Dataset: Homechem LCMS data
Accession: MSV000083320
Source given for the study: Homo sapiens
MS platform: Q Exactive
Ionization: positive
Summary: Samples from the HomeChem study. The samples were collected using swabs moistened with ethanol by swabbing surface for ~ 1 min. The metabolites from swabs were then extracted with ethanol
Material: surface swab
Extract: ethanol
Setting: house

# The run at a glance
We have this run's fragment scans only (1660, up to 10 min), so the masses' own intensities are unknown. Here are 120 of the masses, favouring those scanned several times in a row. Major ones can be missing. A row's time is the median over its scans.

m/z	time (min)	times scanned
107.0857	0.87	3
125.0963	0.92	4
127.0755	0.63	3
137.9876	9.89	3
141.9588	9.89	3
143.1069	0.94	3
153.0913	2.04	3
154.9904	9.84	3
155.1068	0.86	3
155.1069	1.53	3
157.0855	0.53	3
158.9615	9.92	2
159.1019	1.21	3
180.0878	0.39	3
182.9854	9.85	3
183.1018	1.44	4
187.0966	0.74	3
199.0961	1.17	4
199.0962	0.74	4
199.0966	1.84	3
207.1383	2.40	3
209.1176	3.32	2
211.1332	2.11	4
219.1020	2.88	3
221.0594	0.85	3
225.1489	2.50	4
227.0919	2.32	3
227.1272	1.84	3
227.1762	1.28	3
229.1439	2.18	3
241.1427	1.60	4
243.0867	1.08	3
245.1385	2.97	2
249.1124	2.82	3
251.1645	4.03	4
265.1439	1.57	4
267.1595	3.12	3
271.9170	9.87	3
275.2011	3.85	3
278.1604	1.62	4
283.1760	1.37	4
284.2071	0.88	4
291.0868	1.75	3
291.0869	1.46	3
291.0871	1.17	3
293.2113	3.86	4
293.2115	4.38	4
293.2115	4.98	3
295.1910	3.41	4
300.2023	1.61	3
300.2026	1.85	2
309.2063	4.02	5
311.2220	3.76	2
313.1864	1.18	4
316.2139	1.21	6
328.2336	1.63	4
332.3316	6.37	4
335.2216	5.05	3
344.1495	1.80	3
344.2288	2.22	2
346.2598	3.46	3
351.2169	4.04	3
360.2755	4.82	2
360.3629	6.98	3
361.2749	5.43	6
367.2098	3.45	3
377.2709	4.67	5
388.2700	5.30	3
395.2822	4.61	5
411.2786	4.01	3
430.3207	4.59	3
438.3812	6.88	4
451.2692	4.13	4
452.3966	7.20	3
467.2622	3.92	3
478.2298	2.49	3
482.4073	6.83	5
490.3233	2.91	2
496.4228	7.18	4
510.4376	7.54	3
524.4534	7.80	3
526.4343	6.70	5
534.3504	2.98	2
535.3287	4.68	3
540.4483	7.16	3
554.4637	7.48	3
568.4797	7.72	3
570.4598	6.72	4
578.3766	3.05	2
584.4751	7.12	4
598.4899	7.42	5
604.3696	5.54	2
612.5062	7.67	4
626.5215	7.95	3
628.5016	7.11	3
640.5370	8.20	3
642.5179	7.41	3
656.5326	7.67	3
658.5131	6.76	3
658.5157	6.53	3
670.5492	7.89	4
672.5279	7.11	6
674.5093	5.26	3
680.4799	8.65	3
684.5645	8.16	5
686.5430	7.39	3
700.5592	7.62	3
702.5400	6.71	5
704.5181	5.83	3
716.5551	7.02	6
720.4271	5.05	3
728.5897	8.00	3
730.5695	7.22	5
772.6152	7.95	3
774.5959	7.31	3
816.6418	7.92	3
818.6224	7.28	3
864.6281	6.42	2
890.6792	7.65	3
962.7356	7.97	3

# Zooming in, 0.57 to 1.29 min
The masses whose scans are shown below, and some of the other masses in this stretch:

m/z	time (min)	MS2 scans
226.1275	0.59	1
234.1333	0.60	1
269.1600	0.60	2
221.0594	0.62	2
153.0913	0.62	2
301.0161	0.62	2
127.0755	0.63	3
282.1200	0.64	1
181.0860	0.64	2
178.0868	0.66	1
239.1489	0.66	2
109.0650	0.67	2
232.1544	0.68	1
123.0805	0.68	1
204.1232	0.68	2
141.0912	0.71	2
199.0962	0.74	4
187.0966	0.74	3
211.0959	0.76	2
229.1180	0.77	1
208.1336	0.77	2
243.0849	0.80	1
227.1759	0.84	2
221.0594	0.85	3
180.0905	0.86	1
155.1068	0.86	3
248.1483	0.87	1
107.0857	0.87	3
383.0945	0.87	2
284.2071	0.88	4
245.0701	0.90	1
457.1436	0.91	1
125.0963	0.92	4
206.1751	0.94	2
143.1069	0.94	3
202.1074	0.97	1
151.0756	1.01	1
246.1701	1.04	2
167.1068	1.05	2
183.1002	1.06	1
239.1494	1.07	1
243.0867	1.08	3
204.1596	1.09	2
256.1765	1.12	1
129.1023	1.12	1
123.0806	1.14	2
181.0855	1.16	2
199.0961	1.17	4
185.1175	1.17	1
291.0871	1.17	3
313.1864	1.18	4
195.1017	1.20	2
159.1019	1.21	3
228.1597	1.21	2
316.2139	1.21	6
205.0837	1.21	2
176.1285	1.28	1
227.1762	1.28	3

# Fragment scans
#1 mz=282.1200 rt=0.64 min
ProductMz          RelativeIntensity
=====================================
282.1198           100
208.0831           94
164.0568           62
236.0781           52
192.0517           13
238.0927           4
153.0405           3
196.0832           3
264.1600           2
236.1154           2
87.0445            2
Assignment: Ion C11H16N5O4+, likely [M+H]+ of C11H15N5O4; structure open. Class: Imidazopyrimidines.

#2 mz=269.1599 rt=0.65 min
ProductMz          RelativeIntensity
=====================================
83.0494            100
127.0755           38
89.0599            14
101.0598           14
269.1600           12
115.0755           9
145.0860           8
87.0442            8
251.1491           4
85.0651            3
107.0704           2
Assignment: Ion C11H25O7+, likely [M+H]+ of C11H24O7; structure open. Class: Organooxygen compounds.
Chance of each structure for C11H24O7 [M+H]+: OCCOCCOCCOCC(CO)(CO)CO: 0.14; OCCOCC(CO)(COCCO)COCCO: 0.03; OCCOCCC(O)C(O)(CO)CCOCCO: 0.03; none of these: 0.80

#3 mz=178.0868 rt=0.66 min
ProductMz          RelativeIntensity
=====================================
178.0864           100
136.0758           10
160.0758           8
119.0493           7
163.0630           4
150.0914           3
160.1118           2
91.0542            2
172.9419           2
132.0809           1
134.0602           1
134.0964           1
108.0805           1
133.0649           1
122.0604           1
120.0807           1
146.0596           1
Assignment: Ion C10H12NO2+, likely [M+H]+ of C10H11NO2; structure open.
Chance of each structure for C10H11NO2 [M+H]+: 5-Hydroxytryptophol, OCCc1c[nH]c2ccc(O)cc12: 0.14; none of these: 0.86

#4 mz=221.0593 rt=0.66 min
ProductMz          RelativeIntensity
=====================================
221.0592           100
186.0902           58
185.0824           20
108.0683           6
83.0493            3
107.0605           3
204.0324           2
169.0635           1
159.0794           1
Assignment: Ion formula C10H10ClN4+; adduct and structure open.

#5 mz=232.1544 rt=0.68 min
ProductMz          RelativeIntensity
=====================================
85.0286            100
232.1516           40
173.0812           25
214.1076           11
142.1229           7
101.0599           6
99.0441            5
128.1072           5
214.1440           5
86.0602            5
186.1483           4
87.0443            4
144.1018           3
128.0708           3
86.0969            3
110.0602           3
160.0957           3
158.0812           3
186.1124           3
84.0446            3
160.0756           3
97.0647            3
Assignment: CAR 4:0, C11H21NO4, [M+H]+; acylcarnitine by its class-specific fragments.

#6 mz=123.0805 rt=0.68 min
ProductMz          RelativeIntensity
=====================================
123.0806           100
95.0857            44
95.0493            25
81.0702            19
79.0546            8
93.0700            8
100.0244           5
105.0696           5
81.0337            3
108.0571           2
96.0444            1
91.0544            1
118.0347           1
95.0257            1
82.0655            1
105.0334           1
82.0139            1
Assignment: Ion formula C8H11O+; adduct and structure open.

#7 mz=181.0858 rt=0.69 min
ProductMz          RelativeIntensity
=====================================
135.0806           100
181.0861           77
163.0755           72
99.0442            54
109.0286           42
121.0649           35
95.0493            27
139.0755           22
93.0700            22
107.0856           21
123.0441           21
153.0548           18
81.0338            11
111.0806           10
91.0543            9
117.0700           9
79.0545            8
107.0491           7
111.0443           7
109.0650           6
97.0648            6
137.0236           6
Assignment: Ion formula C10H13O3+; adduct and structure open.

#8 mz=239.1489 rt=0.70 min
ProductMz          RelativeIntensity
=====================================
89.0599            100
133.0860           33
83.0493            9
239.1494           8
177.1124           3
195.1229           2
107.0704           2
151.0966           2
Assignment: Ion formula C10H23O6+; adduct and structure open. May be an in-source fragment.

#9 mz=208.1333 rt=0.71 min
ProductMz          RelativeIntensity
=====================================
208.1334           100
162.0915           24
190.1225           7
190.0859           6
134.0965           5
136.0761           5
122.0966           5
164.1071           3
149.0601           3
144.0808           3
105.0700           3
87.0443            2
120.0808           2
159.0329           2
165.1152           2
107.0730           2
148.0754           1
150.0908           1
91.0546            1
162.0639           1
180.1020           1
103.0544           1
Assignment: Ion formula C12H18NO2+; adduct and structure open.

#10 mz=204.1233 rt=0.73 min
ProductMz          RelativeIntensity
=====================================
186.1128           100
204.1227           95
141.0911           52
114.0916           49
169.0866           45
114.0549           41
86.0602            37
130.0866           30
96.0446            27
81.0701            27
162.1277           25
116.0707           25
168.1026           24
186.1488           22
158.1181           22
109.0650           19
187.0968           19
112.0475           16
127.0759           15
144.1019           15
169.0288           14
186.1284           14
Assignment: Ion formula C9H18NO4+; adduct and structure open.

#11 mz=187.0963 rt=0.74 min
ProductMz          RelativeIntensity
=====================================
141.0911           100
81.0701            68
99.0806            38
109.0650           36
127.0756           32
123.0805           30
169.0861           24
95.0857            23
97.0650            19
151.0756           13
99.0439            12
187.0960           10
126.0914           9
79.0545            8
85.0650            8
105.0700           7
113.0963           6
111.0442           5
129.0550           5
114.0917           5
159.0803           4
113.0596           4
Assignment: Ion formula C9H15O4+; adduct and structure open.

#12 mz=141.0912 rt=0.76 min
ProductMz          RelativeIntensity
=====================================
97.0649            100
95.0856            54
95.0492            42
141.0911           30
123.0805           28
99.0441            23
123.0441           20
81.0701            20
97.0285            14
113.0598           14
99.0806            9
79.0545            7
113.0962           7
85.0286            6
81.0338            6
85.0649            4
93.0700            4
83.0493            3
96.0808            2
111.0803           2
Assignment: Ion formula C8H13O2+; adduct and structure open.

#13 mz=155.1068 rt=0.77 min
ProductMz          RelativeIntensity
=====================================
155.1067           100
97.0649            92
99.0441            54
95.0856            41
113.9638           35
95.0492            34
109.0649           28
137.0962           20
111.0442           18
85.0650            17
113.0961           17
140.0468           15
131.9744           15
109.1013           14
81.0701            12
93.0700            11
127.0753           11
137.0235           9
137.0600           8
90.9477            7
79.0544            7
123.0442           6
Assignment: Ion formula C9H15O2+; adduct and structure open.

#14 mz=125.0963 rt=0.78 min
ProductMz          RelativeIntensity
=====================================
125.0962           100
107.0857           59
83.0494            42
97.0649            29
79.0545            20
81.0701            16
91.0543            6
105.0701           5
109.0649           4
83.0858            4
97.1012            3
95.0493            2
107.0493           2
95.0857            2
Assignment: Ion formula C8H13O+; adduct and structure open. Class: Organooxygen compounds.

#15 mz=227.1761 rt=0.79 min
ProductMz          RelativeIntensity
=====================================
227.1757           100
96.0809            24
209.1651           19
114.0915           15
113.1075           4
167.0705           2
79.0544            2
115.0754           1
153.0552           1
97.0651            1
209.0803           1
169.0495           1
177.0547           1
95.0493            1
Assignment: Ion formula C12H23N2O2+; adduct and structure open.

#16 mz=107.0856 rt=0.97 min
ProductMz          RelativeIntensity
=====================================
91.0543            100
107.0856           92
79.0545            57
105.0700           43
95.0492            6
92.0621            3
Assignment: Ion formula C8H11+; adduct and structure open.

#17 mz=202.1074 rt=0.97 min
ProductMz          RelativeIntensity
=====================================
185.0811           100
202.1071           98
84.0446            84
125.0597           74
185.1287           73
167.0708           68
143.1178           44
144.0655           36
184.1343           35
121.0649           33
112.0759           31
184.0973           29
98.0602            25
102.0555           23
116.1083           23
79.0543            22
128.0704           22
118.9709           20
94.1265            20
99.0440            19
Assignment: Ion formula C9H16NO4+; adduct and structure open.

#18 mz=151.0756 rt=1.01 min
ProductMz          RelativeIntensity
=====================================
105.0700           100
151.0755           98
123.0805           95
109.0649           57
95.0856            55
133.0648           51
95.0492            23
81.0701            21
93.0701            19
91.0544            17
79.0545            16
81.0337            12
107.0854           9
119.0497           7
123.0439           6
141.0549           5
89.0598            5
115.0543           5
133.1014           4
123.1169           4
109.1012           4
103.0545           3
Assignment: Ion formula C9H11O2+; adduct and structure open.

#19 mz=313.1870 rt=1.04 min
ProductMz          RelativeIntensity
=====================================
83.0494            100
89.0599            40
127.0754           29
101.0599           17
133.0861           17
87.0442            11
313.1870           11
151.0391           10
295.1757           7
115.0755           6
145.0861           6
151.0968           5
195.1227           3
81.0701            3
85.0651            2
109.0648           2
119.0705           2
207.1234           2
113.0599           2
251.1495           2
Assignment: Ion C13H29O8+, likely [M+H]+ of C13H28O8; structure open.
Chance of each structure for C13H28O8 [M+H]+: pentaerythritol ethoxylate (3/4 EO/OH), OCCOCC(COCCO)(COCCO)COCCO: 0.17; OCCOCCOCC(CO)(COCCO)COCCO: 0.05; none of these: 0.78

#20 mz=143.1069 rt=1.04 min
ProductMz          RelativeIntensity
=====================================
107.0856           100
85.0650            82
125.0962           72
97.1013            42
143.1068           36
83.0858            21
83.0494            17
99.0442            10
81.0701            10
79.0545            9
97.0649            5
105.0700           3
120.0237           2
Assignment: Ion C8H15O2+, likely [M+H]+ of C8H14O2; structure open.

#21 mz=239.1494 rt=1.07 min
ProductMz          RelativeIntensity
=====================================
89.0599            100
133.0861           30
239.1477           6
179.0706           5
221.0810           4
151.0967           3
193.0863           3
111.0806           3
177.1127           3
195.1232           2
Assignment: Ion formula C10H23O6+; adduct and structure open. Class: Organooxygen compounds. May be an in-source fragment.

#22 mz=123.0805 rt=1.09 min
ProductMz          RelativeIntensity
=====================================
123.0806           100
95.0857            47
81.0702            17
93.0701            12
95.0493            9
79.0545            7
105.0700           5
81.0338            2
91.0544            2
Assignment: Ion formula C8H11O+; adduct and structure open.

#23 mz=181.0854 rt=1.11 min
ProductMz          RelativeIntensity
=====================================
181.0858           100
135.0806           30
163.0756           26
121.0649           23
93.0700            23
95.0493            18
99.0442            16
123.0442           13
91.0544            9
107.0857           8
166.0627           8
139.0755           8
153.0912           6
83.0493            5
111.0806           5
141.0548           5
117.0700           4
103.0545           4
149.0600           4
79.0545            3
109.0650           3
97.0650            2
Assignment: Ion formula C10H13O3+; adduct and structure open.

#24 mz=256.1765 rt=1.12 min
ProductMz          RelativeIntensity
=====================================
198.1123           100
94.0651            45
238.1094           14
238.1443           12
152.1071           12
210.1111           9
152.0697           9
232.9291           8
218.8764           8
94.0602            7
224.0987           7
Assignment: Low-mass fragments fit 94.0651 C6H8N+.

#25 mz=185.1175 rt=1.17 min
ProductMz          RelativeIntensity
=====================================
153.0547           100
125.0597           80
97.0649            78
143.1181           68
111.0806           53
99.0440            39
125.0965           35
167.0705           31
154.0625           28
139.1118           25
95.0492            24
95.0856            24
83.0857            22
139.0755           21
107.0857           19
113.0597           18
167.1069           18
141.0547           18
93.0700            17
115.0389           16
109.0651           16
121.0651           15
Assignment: Losses from the precursor: H2O to 167.1069, CH2O2 to 139.1118, C2H6O to 139.0755, C2H4O2 to 125.0965. Low-mass fragments fit 143.1181 C7H15N2O+, 125.0597 C7H9O2+, 111.0806 C7H11O+, 99.0440 C5H7O2+, 97.0649 C6H9O+.

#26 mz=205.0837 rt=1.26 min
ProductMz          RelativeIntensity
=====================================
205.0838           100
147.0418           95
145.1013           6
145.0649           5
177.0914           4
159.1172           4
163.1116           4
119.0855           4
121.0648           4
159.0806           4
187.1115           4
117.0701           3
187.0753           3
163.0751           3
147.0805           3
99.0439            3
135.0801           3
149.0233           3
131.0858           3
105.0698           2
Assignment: Best ion formula, uncertain: C10H14NaO3+.
Chance of each structure for C10H14O3 [M+Na]+: 2,2,6-trimethyl-7,7a-dihydro-3aH-1,3-benzodioxol-4-one, CC1=CC(=O)C2OC(C)(C)OC2C1: 0.09; 2,2-dimethyl-4,4a,8,8a-tetrahydro-1,3-benzodioxin-5-one, CC1(C)OCC2C(=O)C=CCC2O1: 0.07; 5-[(4S)-2,2-dimethyl-1,3-dioxolan-4-yl]penta-2,4-dienal, CC1(C)OCC(C=CC=CC=O)O1: 0.06; 2,2,3a-trimethyl-4,7a-dihydro-1,3-benzodioxol-5-one, CC1(C)OC2C=CC(=O)CC2(C)O1: 0.04; 2,2,7a-trimethyl-3a,4-dihydro-1,3-benzodioxol-5-one, CC1(C)OC2CC(=O)C=CC2(C)O1: 0.03; none of these: 0.71

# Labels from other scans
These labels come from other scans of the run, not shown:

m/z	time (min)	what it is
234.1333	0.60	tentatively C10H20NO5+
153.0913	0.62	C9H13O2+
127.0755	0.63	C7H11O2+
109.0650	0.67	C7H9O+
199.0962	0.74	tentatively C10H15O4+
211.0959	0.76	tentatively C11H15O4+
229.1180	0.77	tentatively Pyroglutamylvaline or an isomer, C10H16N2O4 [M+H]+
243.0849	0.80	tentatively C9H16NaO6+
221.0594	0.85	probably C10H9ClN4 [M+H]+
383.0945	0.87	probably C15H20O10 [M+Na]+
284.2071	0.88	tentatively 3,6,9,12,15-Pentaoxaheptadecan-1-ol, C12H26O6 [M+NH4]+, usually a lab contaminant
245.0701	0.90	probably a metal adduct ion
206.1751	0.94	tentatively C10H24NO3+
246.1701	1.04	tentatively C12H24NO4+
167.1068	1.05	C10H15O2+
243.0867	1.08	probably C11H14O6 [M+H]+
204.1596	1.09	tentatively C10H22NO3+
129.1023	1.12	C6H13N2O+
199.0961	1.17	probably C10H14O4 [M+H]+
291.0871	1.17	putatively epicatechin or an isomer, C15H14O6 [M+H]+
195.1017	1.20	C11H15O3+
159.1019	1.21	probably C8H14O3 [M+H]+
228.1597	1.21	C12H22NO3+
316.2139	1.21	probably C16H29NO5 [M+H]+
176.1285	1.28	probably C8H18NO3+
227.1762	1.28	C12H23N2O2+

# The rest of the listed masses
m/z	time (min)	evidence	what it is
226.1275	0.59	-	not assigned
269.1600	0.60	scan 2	probably C11H24O7 [M+H]+
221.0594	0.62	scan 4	C10H10ClN4+
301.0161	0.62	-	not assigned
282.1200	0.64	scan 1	probably C11H15N5O4 [M+H]+
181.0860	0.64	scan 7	C10H13O3+
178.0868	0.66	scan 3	probably C10H11NO2 [M+H]+
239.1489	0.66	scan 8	C10H23O6+
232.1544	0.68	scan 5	CAR 4:0, C11H21NO4 [M+H]+
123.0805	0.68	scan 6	C8H11O+
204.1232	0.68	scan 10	C9H18NO4+
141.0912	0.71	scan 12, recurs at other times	C8H13O2+ (perhaps background, or a peak's tail)
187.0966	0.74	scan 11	C9H15O4+
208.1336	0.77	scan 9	C12H18NO2+
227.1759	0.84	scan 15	C12H23N2O2+
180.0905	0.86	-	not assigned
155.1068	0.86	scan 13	C9H15O2+
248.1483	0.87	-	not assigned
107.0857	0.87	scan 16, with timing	probably [M+H-2H2O]+ of the molecule that gives 143.1069 (C8H14O2)
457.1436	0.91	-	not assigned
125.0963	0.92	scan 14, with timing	probably [M+H-H2O]+ of the molecule that gives 143.1069 (C8H14O2)
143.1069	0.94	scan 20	probably C8H14O2 [M+H]+
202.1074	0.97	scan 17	C9H16NO4+
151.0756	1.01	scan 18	C9H11O2+
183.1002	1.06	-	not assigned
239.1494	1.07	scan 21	C10H23O6+
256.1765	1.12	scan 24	not assigned
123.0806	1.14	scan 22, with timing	probably [M+H-2H2O]+ of the molecule that gives 159.1019 (C8H14O3)
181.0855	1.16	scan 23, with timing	probably [M+H-H2O]+ of the molecule that gives 199.0961 (C10H14O4)
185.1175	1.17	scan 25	not assigned
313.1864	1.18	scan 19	probably C13H28O8 [M+H]+
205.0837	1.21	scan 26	tentatively C10H14NaO3+

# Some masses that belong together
- At 0.94 min, 3 masses probably come from one molecule, C8H14O2: 143.1069 [M+H]+, 125.0963 [M+H-H2O]+ and 107.0857 [M+H-2H2O]+.
- At 1.17 min, 2 masses probably come from one molecule, C10H14O4: 199.0961 [M+H]+ and 181.0855 [M+H-H2O]+.
- At 1.21 min, 2 masses probably come from one molecule, C8H14O3: 159.1019 [M+H]+ and 123.0806 [M+H-2H2O]+.